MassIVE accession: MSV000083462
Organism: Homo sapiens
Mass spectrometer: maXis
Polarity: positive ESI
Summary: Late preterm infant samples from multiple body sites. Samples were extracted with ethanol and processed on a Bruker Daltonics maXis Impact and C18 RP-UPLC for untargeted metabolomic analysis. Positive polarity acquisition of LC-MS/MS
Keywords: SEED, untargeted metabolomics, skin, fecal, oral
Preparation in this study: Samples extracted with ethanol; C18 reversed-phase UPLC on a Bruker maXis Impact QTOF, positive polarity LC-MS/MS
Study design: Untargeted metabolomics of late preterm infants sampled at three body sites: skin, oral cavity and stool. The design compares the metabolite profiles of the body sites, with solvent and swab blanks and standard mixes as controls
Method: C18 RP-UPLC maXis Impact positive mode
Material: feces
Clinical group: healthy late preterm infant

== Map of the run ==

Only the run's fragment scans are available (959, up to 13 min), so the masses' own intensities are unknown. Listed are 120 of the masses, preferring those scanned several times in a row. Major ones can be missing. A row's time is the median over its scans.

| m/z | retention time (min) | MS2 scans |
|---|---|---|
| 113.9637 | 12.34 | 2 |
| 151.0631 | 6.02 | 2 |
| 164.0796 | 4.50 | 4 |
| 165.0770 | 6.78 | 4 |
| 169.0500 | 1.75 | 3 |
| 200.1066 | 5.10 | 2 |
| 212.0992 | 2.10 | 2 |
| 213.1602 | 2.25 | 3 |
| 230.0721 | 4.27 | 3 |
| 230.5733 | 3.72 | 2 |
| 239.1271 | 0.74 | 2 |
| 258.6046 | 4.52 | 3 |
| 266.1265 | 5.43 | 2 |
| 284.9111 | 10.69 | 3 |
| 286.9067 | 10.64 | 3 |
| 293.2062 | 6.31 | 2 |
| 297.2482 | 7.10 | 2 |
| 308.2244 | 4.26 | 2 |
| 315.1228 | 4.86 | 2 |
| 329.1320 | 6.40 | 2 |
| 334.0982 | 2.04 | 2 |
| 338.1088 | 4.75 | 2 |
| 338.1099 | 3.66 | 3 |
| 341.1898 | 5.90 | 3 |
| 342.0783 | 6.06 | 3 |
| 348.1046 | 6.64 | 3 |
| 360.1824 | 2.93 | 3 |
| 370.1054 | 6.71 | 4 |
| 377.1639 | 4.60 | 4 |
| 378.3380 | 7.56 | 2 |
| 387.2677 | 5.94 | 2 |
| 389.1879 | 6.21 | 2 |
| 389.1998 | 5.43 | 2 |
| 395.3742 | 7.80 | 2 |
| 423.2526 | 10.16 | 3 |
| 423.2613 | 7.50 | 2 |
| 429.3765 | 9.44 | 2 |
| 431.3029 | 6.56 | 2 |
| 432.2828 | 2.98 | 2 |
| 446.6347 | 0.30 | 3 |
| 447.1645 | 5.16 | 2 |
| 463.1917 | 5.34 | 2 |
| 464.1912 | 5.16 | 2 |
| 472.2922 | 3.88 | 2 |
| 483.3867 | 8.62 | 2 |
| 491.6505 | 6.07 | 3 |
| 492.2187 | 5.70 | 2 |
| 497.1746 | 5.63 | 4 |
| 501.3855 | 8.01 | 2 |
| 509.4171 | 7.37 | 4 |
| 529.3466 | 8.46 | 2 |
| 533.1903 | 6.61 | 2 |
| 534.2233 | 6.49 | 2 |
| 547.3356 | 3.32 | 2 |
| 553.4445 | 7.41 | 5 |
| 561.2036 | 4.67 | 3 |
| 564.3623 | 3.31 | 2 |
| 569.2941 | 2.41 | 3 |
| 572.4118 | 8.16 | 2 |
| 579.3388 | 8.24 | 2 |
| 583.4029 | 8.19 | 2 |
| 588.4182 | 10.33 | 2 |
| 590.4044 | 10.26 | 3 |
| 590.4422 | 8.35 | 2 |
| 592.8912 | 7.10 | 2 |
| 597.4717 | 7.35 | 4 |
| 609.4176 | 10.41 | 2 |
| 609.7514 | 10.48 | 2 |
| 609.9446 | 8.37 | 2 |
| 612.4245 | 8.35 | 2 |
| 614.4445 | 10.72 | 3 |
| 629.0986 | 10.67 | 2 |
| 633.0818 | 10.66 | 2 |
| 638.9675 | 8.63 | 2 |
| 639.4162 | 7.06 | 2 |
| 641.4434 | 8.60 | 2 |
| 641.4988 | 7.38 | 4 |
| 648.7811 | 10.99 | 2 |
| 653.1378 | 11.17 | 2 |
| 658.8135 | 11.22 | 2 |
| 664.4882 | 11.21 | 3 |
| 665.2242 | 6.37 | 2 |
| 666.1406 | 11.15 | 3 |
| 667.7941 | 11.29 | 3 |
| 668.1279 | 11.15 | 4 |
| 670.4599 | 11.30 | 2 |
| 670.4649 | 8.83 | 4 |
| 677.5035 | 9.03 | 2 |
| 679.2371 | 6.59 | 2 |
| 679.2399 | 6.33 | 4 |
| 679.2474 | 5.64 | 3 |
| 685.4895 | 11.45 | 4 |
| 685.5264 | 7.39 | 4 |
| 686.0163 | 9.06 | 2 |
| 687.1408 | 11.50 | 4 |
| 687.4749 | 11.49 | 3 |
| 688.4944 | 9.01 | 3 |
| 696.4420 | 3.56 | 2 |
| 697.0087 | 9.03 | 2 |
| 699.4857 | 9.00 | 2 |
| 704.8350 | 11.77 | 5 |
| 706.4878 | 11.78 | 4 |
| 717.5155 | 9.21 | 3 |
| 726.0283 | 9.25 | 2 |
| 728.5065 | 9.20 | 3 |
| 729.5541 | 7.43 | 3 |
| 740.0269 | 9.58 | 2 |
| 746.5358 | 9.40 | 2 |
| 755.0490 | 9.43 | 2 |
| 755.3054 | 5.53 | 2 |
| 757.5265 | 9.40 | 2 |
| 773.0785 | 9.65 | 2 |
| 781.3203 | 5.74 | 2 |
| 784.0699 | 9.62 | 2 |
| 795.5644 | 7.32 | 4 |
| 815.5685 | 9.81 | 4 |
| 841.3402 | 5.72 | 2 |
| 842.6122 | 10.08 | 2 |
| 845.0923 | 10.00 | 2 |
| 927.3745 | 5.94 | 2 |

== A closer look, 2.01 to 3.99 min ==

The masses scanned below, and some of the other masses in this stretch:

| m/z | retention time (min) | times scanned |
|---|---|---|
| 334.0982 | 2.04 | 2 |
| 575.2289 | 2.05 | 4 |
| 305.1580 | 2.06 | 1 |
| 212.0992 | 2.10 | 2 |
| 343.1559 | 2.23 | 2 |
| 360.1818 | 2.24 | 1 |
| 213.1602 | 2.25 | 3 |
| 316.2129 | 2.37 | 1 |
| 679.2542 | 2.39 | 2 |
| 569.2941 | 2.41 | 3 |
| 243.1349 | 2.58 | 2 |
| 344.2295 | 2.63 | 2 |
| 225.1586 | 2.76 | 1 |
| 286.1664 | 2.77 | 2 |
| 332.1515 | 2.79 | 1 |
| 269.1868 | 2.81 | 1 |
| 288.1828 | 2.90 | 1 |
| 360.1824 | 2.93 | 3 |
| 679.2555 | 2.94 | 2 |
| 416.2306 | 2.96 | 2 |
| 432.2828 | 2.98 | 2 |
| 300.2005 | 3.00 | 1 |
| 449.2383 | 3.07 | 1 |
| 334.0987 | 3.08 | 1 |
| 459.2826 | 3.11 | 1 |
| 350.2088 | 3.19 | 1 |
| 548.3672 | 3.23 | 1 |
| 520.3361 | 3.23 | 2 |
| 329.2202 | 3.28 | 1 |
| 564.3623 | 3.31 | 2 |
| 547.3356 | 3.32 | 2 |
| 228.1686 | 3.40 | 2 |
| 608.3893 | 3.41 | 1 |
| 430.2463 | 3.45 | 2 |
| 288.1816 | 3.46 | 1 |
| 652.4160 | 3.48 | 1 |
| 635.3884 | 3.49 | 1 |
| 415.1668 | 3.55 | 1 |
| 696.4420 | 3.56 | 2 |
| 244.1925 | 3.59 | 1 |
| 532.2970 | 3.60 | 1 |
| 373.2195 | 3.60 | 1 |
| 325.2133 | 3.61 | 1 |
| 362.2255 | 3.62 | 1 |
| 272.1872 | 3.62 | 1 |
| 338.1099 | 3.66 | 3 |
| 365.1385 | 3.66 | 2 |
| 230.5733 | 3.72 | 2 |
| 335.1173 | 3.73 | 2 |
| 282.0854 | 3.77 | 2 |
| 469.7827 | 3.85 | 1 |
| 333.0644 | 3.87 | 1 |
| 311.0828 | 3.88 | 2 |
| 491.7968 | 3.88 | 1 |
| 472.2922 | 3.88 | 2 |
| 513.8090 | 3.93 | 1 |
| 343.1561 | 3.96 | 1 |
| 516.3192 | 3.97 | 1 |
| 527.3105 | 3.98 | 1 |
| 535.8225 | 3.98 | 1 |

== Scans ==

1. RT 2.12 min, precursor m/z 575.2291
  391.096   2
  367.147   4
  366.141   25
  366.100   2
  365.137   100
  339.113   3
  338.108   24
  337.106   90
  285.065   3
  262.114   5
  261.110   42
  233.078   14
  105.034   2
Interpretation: Likely formula C31H36O9 ([M+Na]+, ion C31H36NaO9+). Confidence 0.80.
Fragment ions: m/z 233.078 C11H14NaO4+

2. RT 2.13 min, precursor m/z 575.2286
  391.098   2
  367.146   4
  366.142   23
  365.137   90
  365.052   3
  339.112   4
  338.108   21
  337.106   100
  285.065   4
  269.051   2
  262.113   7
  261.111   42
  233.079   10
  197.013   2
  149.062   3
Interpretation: Likely formula C31H36O9 ([M+Na]+, ion C31H36NaO9+). Confidence 0.80.

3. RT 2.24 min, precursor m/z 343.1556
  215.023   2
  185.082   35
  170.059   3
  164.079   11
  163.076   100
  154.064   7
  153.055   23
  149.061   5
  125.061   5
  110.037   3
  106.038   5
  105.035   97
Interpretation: Tentatively Di(propylene glycol) dibenzoate, CC(COCC(C)OC(=O)c1ccccc1)OC(=O)c1ccccc1 (C20H22O5, [M+H]+). Confidence 0.59. Likely class: Benzene and substituted derivatives.
Fragment ions: m/z 105.035 C7H5O+; m/z 125.061 C7H9O2+; m/z 149.061 C9H9O2+; m/z 153.055 C8H9O3+; m/z 163.076 C10H11O2+; m/z 185.082 C9H13O4+
Chance of each structure for C20H22O5 [M+H]+: 59% Di(propylene glycol) dibenzoate, CC(COCC(C)OC(=O)c1ccccc1)OC(=O)c1ccccc1; 11% 2-(2-benzoyloxypropoxy)propyl benzoate, CC(COC(=O)c1ccccc1)OCC(C)OC(=O)c1ccccc1; 10% 3-(3-benzoyloxypropoxy)propyl benzoate, O=C(OCCCOCCCOC(=O)c1ccccc1)c1ccccc1; 9% 2-(1-benzoyloxypropan-2-yloxy)propyl benzoate, CC(COC(=O)c1ccccc1)OC(C)COC(=O)c1ccccc1; 11% other

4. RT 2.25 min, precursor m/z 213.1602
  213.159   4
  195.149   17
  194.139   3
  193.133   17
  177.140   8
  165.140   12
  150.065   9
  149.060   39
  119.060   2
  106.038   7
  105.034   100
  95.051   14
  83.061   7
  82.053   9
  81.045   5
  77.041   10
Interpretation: Ion formula probably C11H21N2O2+. Confidence 0.79.
Fragment ions: m/z 77.041 C6H5+; m/z 81.045 C4H5N2+; m/z 83.061 C4H7N2+; m/z 95.051 C6H7O+; m/z 105.034 C7H5O+; m/z 165.140 C10H17N2+; m/z 177.140 C11H17N2+; m/z 195.149 C11H19N2O+; m/z 213.159 C11H21N2O2+ (precursor)

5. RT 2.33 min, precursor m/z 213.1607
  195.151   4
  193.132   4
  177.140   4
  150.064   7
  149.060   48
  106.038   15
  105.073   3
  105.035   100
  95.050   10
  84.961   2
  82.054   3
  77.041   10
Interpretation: Ion formula probably C11H21N2O2+. Confidence 0.79.
Fragment ions: m/z 95.050 C6H7O+; m/z 105.035 C7H5O+; m/z 195.151 C11H19N2O+

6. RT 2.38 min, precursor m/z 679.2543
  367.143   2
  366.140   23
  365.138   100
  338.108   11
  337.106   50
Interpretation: Tentative formulas, best first: C40H39O10+, score 0.19.

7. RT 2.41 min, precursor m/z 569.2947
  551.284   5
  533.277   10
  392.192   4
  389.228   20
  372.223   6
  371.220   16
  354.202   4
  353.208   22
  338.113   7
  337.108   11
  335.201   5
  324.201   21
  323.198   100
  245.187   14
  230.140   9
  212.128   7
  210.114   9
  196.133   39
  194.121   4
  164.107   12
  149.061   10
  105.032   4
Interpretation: Precursor loses C6H12O6 to 389.228, C12H20O10 to 245.187.

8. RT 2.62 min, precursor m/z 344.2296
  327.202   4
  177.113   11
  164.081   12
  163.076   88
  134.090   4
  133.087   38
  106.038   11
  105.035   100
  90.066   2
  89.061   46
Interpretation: [M+NH4]+ of C14H30O8, probably heptaethylene glycol, OCCOCCOCCOCCOCCOCCOCCO. Confidence 0.89. Likely class: Organooxygen compounds.
Fragment ions: m/z 89.061 C4H9O2+; m/z 105.035 C7H5O+; m/z 133.087 C6H13O3+; m/z 163.076 C10H11O2+; m/z 177.113 C8H17O4+; m/z 327.202 C14H31O8+
Chance of each structure for C14H30O8 [M+NH4]+: 89% heptaethylene glycol, OCCOCCOCCOCCOCCOCCOCCO; 11% other

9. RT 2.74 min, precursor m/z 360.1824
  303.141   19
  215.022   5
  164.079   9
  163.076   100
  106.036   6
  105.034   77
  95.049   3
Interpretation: Tentatively Di(propylene glycol) dibenzoate, CC(COCC(C)OC(=O)c1ccccc1)OC(=O)c1ccccc1 (C20H22O5, [M+NH4]+). Confidence 0.62. Likely class: Benzene and substituted derivatives.
Fragment ions: m/z 105.034 C7H5O+; m/z 163.076 C10H11O2+
Chance of each structure for C20H22O5 [M+NH4]+: 62% Di(propylene glycol) dibenzoate, CC(COCC(C)OC(=O)c1ccccc1)OC(=O)c1ccccc1; 14% 2-(2-benzoyloxypropoxy)propyl benzoate, CC(COC(=O)c1ccccc1)OCC(C)OC(=O)c1ccccc1; 6% 2-(1-benzoyloxypropan-2-yloxy)propyl benzoate, CC(COC(=O)c1ccccc1)OC(C)COC(=O)c1ccccc1; 4% 3-(3-benzoyloxypropoxy)propyl benzoate, O=C(OCCCOCCCOC(=O)c1ccccc1)c1ccccc1; 14% other

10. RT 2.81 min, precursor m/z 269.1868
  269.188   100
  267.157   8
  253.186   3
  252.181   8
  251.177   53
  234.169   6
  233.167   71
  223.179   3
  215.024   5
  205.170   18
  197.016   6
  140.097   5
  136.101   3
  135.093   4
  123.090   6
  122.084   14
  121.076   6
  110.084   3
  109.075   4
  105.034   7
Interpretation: Ion formula probably C14H25N2O3+. Confidence 0.60.
Fragment ions: m/z 105.034 C7H5O+; m/z 109.075 C6H9N2+; m/z 121.076 C7H9N2+; m/z 135.093 C8H11N2+; m/z 205.170 C13H21N2+; m/z 223.179 C13H23N2O+; m/z 233.167 C14H21N2O+; m/z 251.177 C14H23N2O2+; m/z 269.188 C14H25N2O3+ (precursor)

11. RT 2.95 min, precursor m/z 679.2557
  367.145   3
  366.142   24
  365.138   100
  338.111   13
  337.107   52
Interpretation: Tentative formulas, best first: C28H43N2O17+, score 0.10.

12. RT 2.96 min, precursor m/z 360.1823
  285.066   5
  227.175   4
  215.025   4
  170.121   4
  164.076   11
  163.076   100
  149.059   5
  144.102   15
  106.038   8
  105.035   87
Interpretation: Tentatively Di(propylene glycol) dibenzoate, CC(COCC(C)OC(=O)c1ccccc1)OC(=O)c1ccccc1 (C20H22O5, [M+NH4]+). Confidence 0.62. Likely class: Benzene and substituted derivatives.
Fragment ions: m/z 105.035 C7H5O+; m/z 149.059 C9H9O2+; m/z 163.076 C10H11O2+
Chance of each structure for C20H22O5 [M+NH4]+: 62% Di(propylene glycol) dibenzoate, CC(COCC(C)OC(=O)c1ccccc1)OC(=O)c1ccccc1; 14% 2-(2-benzoyloxypropoxy)propyl benzoate, CC(COC(=O)c1ccccc1)OCC(C)OC(=O)c1ccccc1; 6% 2-(1-benzoyloxypropan-2-yloxy)propyl benzoate, CC(COC(=O)c1ccccc1)OC(C)COC(=O)c1ccccc1; 4% 3-(3-benzoyloxypropoxy)propyl benzoate, O=C(OCCCOCCCOC(=O)c1ccccc1)c1ccccc1; 14% other

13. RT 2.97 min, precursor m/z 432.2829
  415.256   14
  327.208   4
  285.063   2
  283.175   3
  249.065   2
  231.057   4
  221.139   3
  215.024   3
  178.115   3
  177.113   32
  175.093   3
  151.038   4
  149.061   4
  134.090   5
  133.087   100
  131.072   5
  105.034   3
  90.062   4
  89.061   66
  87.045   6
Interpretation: [M+NH4]+ of C18H38O10, probably Nonaethylene glycol, OCCOCCOCCOCCOCCOCCOCCOCCOCCO. Confidence 0.87. Likely class: Organooxygen compounds.
Fragment ions: m/z 87.045 C4H7O2+; m/z 89.061 C4H9O2+; m/z 131.072 C6H11O3+; m/z 133.087 C6H13O3+; m/z 149.061 C9H9O2+; m/z 151.038 C8H7O3+; m/z 177.113 C8H17O4+; m/z 415.256 C18H39O10+
Chance of each structure for C18H38O10 [M+NH4]+: 87% Nonaethylene glycol, OCCOCCOCCOCCOCCOCCOCCOCCOCCO; 13% other

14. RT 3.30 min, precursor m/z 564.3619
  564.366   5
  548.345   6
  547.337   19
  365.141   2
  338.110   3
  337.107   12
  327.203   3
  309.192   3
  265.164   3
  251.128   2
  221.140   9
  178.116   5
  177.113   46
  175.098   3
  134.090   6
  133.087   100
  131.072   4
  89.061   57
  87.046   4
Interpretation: [M+NH4]+ of C24H50O13: dodecaethylene glycol, OCCOCCOCCOCCOCCOCCOCCOCCOCCOCCOCCOCCO. Confidence 0.96. Likely class: Organooxygen compounds.
Fragment ions: m/z 89.061 C4H9O2+; m/z 133.087 C6H13O3+; m/z 177.113 C8H17O4+; m/z 221.140 C10H21O5+; m/z 547.337 C24H51O13+; m/z 564.366 C24H54NO13+ (precursor)
Chance of each structure for C24H50O13 [M+NH4]+: 96% dodecaethylene glycol, OCCOCCOCCOCCOCCOCCOCCOCCOCCOCCOCCOCCO; 4% other

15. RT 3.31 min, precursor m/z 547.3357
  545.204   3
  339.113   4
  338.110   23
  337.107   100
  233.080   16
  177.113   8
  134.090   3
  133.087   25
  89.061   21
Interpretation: Appears at about the same time as scan 14, and together they fit one molecule, C24H50O13, as [M+NH4]+ there and [M+H]+ here. That would make the ion C24H51O13+.

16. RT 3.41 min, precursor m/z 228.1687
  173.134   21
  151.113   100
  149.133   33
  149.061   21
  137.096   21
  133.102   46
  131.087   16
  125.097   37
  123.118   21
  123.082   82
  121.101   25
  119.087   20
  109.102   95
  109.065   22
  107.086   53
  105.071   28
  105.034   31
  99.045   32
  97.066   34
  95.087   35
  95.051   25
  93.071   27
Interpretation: Likely formula C13H22O3 ([M+H]+, ion C13H23O3+). The selected precursor is its M+1 isotope peak. Confidence 0.74.

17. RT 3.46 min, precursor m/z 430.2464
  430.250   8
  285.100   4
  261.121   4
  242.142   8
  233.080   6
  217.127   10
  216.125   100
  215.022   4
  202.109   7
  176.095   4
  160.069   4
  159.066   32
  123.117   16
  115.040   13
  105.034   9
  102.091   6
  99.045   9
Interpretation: [M+H]+ of C21H35NO8, probably COC(=O)CCC(=O)OCCN1C(C)(C)CC(OC(=O)CCC(=O)OC)CC1(C)C. Confidence 0.77. Likely class: Carboxylic acids and derivatives.
Fragment ions: m/z 99.045 C5H7O2+; m/z 102.091 C5H12NO+; m/z 105.034 C7H5O+; m/z 115.040 C5H7O3+; m/z 123.117 C9H15+; m/z 159.066 C7H11O4+; m/z 202.109 C9H16NO4+; m/z 216.125 C10H18NO4+; m/z 233.080 C13H13O4+; m/z 242.142 C12H20NO4+
Chance of each structure for C21H35NO8 [M+H]+: 77% COC(=O)CCC(=O)OCCN1C(C)(C)CC(OC(=O)CCC(=O)OC)CC1(C)C; 23% other

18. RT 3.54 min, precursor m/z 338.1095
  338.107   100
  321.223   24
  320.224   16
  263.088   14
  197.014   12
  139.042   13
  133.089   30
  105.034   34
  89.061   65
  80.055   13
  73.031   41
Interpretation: Ion formula probably C12H20NO10+. Possibly formed in the source. Confidence 0.67.
Fragment ions: m/z 89.061 C4H9O2+; m/z 105.034 C7H5O+; m/z 338.107 C12H20NO10+ (precursor)

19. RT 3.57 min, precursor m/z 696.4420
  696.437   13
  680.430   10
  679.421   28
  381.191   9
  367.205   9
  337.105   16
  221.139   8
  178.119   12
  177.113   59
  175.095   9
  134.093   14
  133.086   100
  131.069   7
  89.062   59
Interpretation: [M+NH4]+ of C30H62O16; a weak lead is HO-PEG15-OH, OCCOCCOCCOCCOCCOCCOCCOCCOCCOCCOCCOCCOCCOCCOCCO or something close to it. A better scan would help confirm this. Confidence 0.66.
Fragment ions: m/z 131.069 C6H11O3+; m/z 133.086 C6H13O3+; m/z 175.095 C8H15O4+; m/z 177.113 C8H17O4+; m/z 221.139 C10H21O5+; m/z 367.205 C27H27O+; m/z 381.191 C20H29O7+; m/z 696.437 C30H66NO16+ (precursor)
Chance of each structure for C30H62O16 [M+NH4]+: 34% HO-PEG15-OH, OCCOCCOCCOCCOCCOCCOCCOCCOCCOCCOCCOCCOCCOCCOCCO; 66% other

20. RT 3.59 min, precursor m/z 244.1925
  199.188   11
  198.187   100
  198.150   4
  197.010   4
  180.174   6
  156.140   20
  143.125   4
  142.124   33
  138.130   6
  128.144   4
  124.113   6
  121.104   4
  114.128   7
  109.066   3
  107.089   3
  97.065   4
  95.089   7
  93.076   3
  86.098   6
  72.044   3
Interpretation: Likely formula C13H25NO3 ([M+H]+, ion C13H26NO3+). Confidence 0.99. Likely class: Carboxylic acids and derivatives.
Fragment ions: m/z 86.098 C5H12N+; m/z 97.065 C6H9O+; m/z 114.128 C7H16N+; m/z 124.113 C8H14N+; m/z 138.130 C9H16N+; m/z 142.124 C8H16NO+; m/z 156.140 C9H18NO+; m/z 180.174 C12H22N+; m/z 198.187 C12H24NO+

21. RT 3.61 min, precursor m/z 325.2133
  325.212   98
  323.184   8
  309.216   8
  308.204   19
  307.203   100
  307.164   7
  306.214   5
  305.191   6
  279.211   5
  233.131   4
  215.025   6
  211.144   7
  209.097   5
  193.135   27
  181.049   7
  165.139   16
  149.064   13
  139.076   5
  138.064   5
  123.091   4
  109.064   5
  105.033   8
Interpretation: Ion formula C17H29N2O4+; adduct and structure open. Confidence 1.00.
Fragment ions: m/z 105.033 C7H5O+; m/z 109.064 C7H9O+; m/z 139.076 C8H11O2+; m/z 165.139 C10H17N2+; m/z 181.049 C9H9O4+; m/z 193.135 C11H17N2O+; m/z 211.144 C11H19N2O2+; m/z 307.203 C17H27N2O3+; m/z 325.212 C17H29N2O4+ (precursor)

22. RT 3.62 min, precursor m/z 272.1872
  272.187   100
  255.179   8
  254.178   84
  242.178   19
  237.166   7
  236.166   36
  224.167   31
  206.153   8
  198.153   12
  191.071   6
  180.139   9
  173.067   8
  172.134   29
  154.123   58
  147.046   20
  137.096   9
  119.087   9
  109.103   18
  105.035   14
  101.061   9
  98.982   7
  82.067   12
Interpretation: Ion formula C14H26NO4+; adduct and structure open. Confidence 0.93.
Fragment ions: m/z 82.067 C5H8N+; m/z 101.061 C5H9O2+; m/z 105.035 C7H5O+; m/z 109.103 C8H13+; m/z 119.087 C9H11+; m/z 137.096 C9H13O+; m/z 147.046 C9H7O2+; m/z 154.123 C9H16NO+; m/z 172.134 C9H18NO2+; m/z 180.139 C11H18NO+; m/z 206.153 C13H20NO+; m/z 224.167 C13H22NO2+; m/z 236.166 C14H22NO2+; m/z 242.178 C13H24NO3+; m/z 254.178 C14H24NO3+; m/z 272.187 C14H26NO4+ (precursor)

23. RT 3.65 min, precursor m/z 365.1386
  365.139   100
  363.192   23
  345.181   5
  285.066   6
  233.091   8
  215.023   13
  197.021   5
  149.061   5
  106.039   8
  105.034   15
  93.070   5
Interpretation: Ion formula probably C20H22NaO5+. A better scan would help confirm this.

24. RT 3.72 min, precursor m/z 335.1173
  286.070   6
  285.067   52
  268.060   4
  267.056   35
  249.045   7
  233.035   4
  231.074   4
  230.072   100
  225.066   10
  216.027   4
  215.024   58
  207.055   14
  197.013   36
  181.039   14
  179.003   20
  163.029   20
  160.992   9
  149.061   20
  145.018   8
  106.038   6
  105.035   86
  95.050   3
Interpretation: Precursor loses C5H8 to 267.056. Tentative formulas, best first: C15H19N4O3S+, score 0.35.

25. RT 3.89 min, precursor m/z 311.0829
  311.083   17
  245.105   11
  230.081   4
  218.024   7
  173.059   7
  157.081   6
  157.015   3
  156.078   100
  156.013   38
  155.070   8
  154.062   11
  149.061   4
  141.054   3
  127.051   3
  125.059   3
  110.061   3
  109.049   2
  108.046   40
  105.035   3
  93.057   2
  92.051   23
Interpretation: [M+H]+ of C12H14N4O4S, probably Sulfadimethoxine, COc1cc(NS(=O)(=O)c2ccc(N)cc2)nc(OC)n1. Confidence 0.79. Likely class: Benzene and substituted derivatives.
Fragment ions: m/z 92.051 C6H6N+; m/z 108.046 C6H6NO+; m/z 149.061 C9H9O2+; m/z 154.062 C6H8N3O2+; m/z 155.070 C8H11O3+; m/z 156.013 C6H6NO2S+; m/z 156.078 C6H10N3O2+; m/z 218.024 C6H8N3O4S+; m/z 245.105 C12H13N4O2+; m/z 311.083 C12H15N4O4S+ (precursor)
Chance of each structure for C12H14N4O4S [M+H]+: 79% Sulfadimethoxine, COc1cc(NS(=O)(=O)c2ccc(N)cc2)nc(OC)n1; 9% sulphamoprine, COc1cc(OC)nc(NS(=O)(=O)c2ccc(N)cc2)n1; 5% Sulfadoxine, COc1ncnc(NS(=O)(=O)c2ccc(N)cc2)c1OC; 7% other

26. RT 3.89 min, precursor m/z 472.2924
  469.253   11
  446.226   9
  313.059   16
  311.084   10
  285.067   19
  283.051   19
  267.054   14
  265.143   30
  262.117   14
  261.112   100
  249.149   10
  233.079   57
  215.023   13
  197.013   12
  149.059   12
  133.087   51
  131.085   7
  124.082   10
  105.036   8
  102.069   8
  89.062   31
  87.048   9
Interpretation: Ion formula probably C24H42NO8+. A better scan would help confirm this.

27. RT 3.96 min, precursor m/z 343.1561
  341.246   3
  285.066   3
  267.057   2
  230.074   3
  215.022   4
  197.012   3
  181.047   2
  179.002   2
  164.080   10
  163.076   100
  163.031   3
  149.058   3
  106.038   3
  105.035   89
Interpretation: Tentatively Di(propylene glycol) dibenzoate, CC(COCC(C)OC(=O)c1ccccc1)OC(=O)c1ccccc1 (C20H22O5, [M+H]+). Confidence 0.60. Likely class: Benzene and substituted derivatives.
Fragment ions: m/z 105.035 C7H5O+; m/z 163.076 C10H11O2+
Chance of each structure for C20H22O5 [M+H]+: 60% Di(propylene glycol) dibenzoate, CC(COCC(C)OC(=O)c1ccccc1)OC(=O)c1ccccc1; 11% 2-(2-benzoyloxypropoxy)propyl benzoate, CC(COC(=O)c1ccccc1)OCC(C)OC(=O)c1ccccc1; 10% 3-(3-benzoyloxypropoxy)propyl benzoate, O=C(OCCCOCCCOC(=O)c1ccccc1)c1ccccc1; 9% 2-(1-benzoyloxypropan-2-yloxy)propyl benzoate, CC(COC(=O)c1ccccc1)OC(C)COC(=O)c1ccccc1; 10% other

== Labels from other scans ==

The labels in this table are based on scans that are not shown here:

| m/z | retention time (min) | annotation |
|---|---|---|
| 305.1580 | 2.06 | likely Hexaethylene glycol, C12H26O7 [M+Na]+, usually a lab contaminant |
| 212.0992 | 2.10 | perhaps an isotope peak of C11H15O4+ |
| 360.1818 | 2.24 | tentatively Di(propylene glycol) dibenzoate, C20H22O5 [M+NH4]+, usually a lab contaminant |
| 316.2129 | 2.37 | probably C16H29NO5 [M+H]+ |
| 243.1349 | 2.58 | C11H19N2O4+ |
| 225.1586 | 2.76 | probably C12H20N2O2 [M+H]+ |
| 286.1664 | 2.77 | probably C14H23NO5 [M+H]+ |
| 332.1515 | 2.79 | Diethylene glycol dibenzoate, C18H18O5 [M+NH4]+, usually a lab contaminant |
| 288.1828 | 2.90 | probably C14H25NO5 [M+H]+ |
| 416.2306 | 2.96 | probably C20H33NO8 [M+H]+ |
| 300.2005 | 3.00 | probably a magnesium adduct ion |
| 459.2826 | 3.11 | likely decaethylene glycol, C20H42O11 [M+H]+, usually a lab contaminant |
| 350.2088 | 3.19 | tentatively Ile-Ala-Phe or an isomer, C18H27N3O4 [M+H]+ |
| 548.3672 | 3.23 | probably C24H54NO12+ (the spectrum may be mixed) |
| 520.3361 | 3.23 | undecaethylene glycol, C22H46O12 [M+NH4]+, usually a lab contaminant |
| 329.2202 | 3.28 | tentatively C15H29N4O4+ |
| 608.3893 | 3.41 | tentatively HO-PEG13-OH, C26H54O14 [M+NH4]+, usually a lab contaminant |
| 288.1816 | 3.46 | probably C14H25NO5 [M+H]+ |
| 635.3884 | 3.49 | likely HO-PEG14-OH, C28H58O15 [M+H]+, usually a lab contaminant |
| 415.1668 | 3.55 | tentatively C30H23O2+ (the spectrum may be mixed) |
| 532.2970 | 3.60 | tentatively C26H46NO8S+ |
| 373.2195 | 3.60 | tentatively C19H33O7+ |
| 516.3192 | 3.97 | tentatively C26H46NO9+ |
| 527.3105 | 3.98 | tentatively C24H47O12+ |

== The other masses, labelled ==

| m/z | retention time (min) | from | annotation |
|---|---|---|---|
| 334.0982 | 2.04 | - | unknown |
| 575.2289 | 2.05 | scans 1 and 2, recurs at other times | probably C31H36O9 [M+Na]+ (perhaps background, or a peak's tail) |
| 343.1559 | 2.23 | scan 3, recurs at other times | tentatively Di(propylene glycol) dibenzoate, C20H22O5 [M+H]+, usually a lab contaminant (perhaps background, or a peak's tail) |
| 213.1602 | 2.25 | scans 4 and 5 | tentatively C11H21N2O2+ |
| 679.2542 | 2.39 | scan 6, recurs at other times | unknown (perhaps background, or a peak's tail) |
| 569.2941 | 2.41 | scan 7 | unknown |
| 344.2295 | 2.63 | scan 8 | likely heptaethylene glycol, C14H30O8 [M+NH4]+, usually a lab contaminant |
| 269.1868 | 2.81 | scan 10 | tentatively C14H25N2O3+ |
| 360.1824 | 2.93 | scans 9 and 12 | tentatively Di(propylene glycol) dibenzoate, C20H22O5 [M+NH4]+, usually a lab contaminant |
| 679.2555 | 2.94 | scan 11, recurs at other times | unknown (perhaps background, or a peak's tail) |
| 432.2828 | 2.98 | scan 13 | likely Nonaethylene glycol, C18H38O10 [M+NH4]+, usually a lab contaminant |
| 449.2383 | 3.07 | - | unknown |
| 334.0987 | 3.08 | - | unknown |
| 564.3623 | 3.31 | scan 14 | dodecaethylene glycol, C24H50O13 [M+NH4]+, usually a lab contaminant |
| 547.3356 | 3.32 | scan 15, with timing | probably [M+H]+ of the molecule that gives 564.3623 (dodecaethylene glycol), usually a lab contaminant |
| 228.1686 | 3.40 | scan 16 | perhaps an isotope peak of C13H23O3+ |
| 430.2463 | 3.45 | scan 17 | likely COC(=O)CCC(=O)OCCN1C(C)(C)CC(OC(=O)CCC(=O)OC)CC1(C)C, C21H35NO8 [M+H]+, usually a lab contaminant |
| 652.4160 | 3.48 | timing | probably [M+NH4]+ of the molecule that gives 635.3884 (likely HO-PEG14-OH), usually a lab contaminant |
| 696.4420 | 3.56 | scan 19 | tentatively HO-PEG15-OH or an isomer, C30H62O16 [M+NH4]+, usually a lab contaminant |
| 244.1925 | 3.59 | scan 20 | probably C13H25NO3 [M+H]+ |
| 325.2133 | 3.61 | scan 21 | C17H29N2O4+ |
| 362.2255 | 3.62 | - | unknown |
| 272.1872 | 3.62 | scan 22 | C14H26NO4+ |
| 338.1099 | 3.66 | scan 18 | tentatively C12H20NO10+ |
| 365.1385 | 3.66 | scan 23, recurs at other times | tentatively C20H22NaO5+ (perhaps background, or a peak's tail) |
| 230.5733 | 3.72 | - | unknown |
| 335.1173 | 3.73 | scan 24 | unknown |
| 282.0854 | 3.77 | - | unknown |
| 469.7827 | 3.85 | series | likely an ethoxylated polymer, in a series with steps of C2H4O |
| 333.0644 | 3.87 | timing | probably [M+Na]+ of the molecule that gives 311.0828 (likely Sulfadimethoxine), often an added standard |
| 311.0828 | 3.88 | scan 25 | likely Sulfadimethoxine, C12H14N4O4S [M+H]+, often an added standard |
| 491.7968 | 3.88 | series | likely an ethoxylated polymer, in a series with steps of C2H4O |
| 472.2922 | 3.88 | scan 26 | tentatively C24H42NO8+ |
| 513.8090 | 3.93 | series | likely an ethoxylated polymer, in a series with steps of C2H4O |
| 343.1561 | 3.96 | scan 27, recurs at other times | tentatively Di(propylene glycol) dibenzoate, C20H22O5 [M+H]+, usually a lab contaminant (perhaps background, or a peak's tail) |
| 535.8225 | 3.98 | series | likely an ethoxylated polymer, in a series with steps of C2H4O |

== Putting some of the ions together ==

- At 3.31 min, 2 masses probably come from one molecule, dodecaethylene glycol (C24H50O13), usually a lab contaminant: 564.3623 [M+NH4]+ and 547.3356 [M+H]+.
- At 3.49 min, 2 masses probably come from one molecule, likely HO-PEG14-OH (C28H58O15), usually a lab contaminant: 635.3884 [M+H]+ and 652.4160 [M+NH4]+.
- At 3.88 min, 2 masses probably come from one molecule, likely Sulfadimethoxine (C12H14N4O4S), often an added standard: 311.0828 [M+H]+ and 333.0644 [M+Na]+.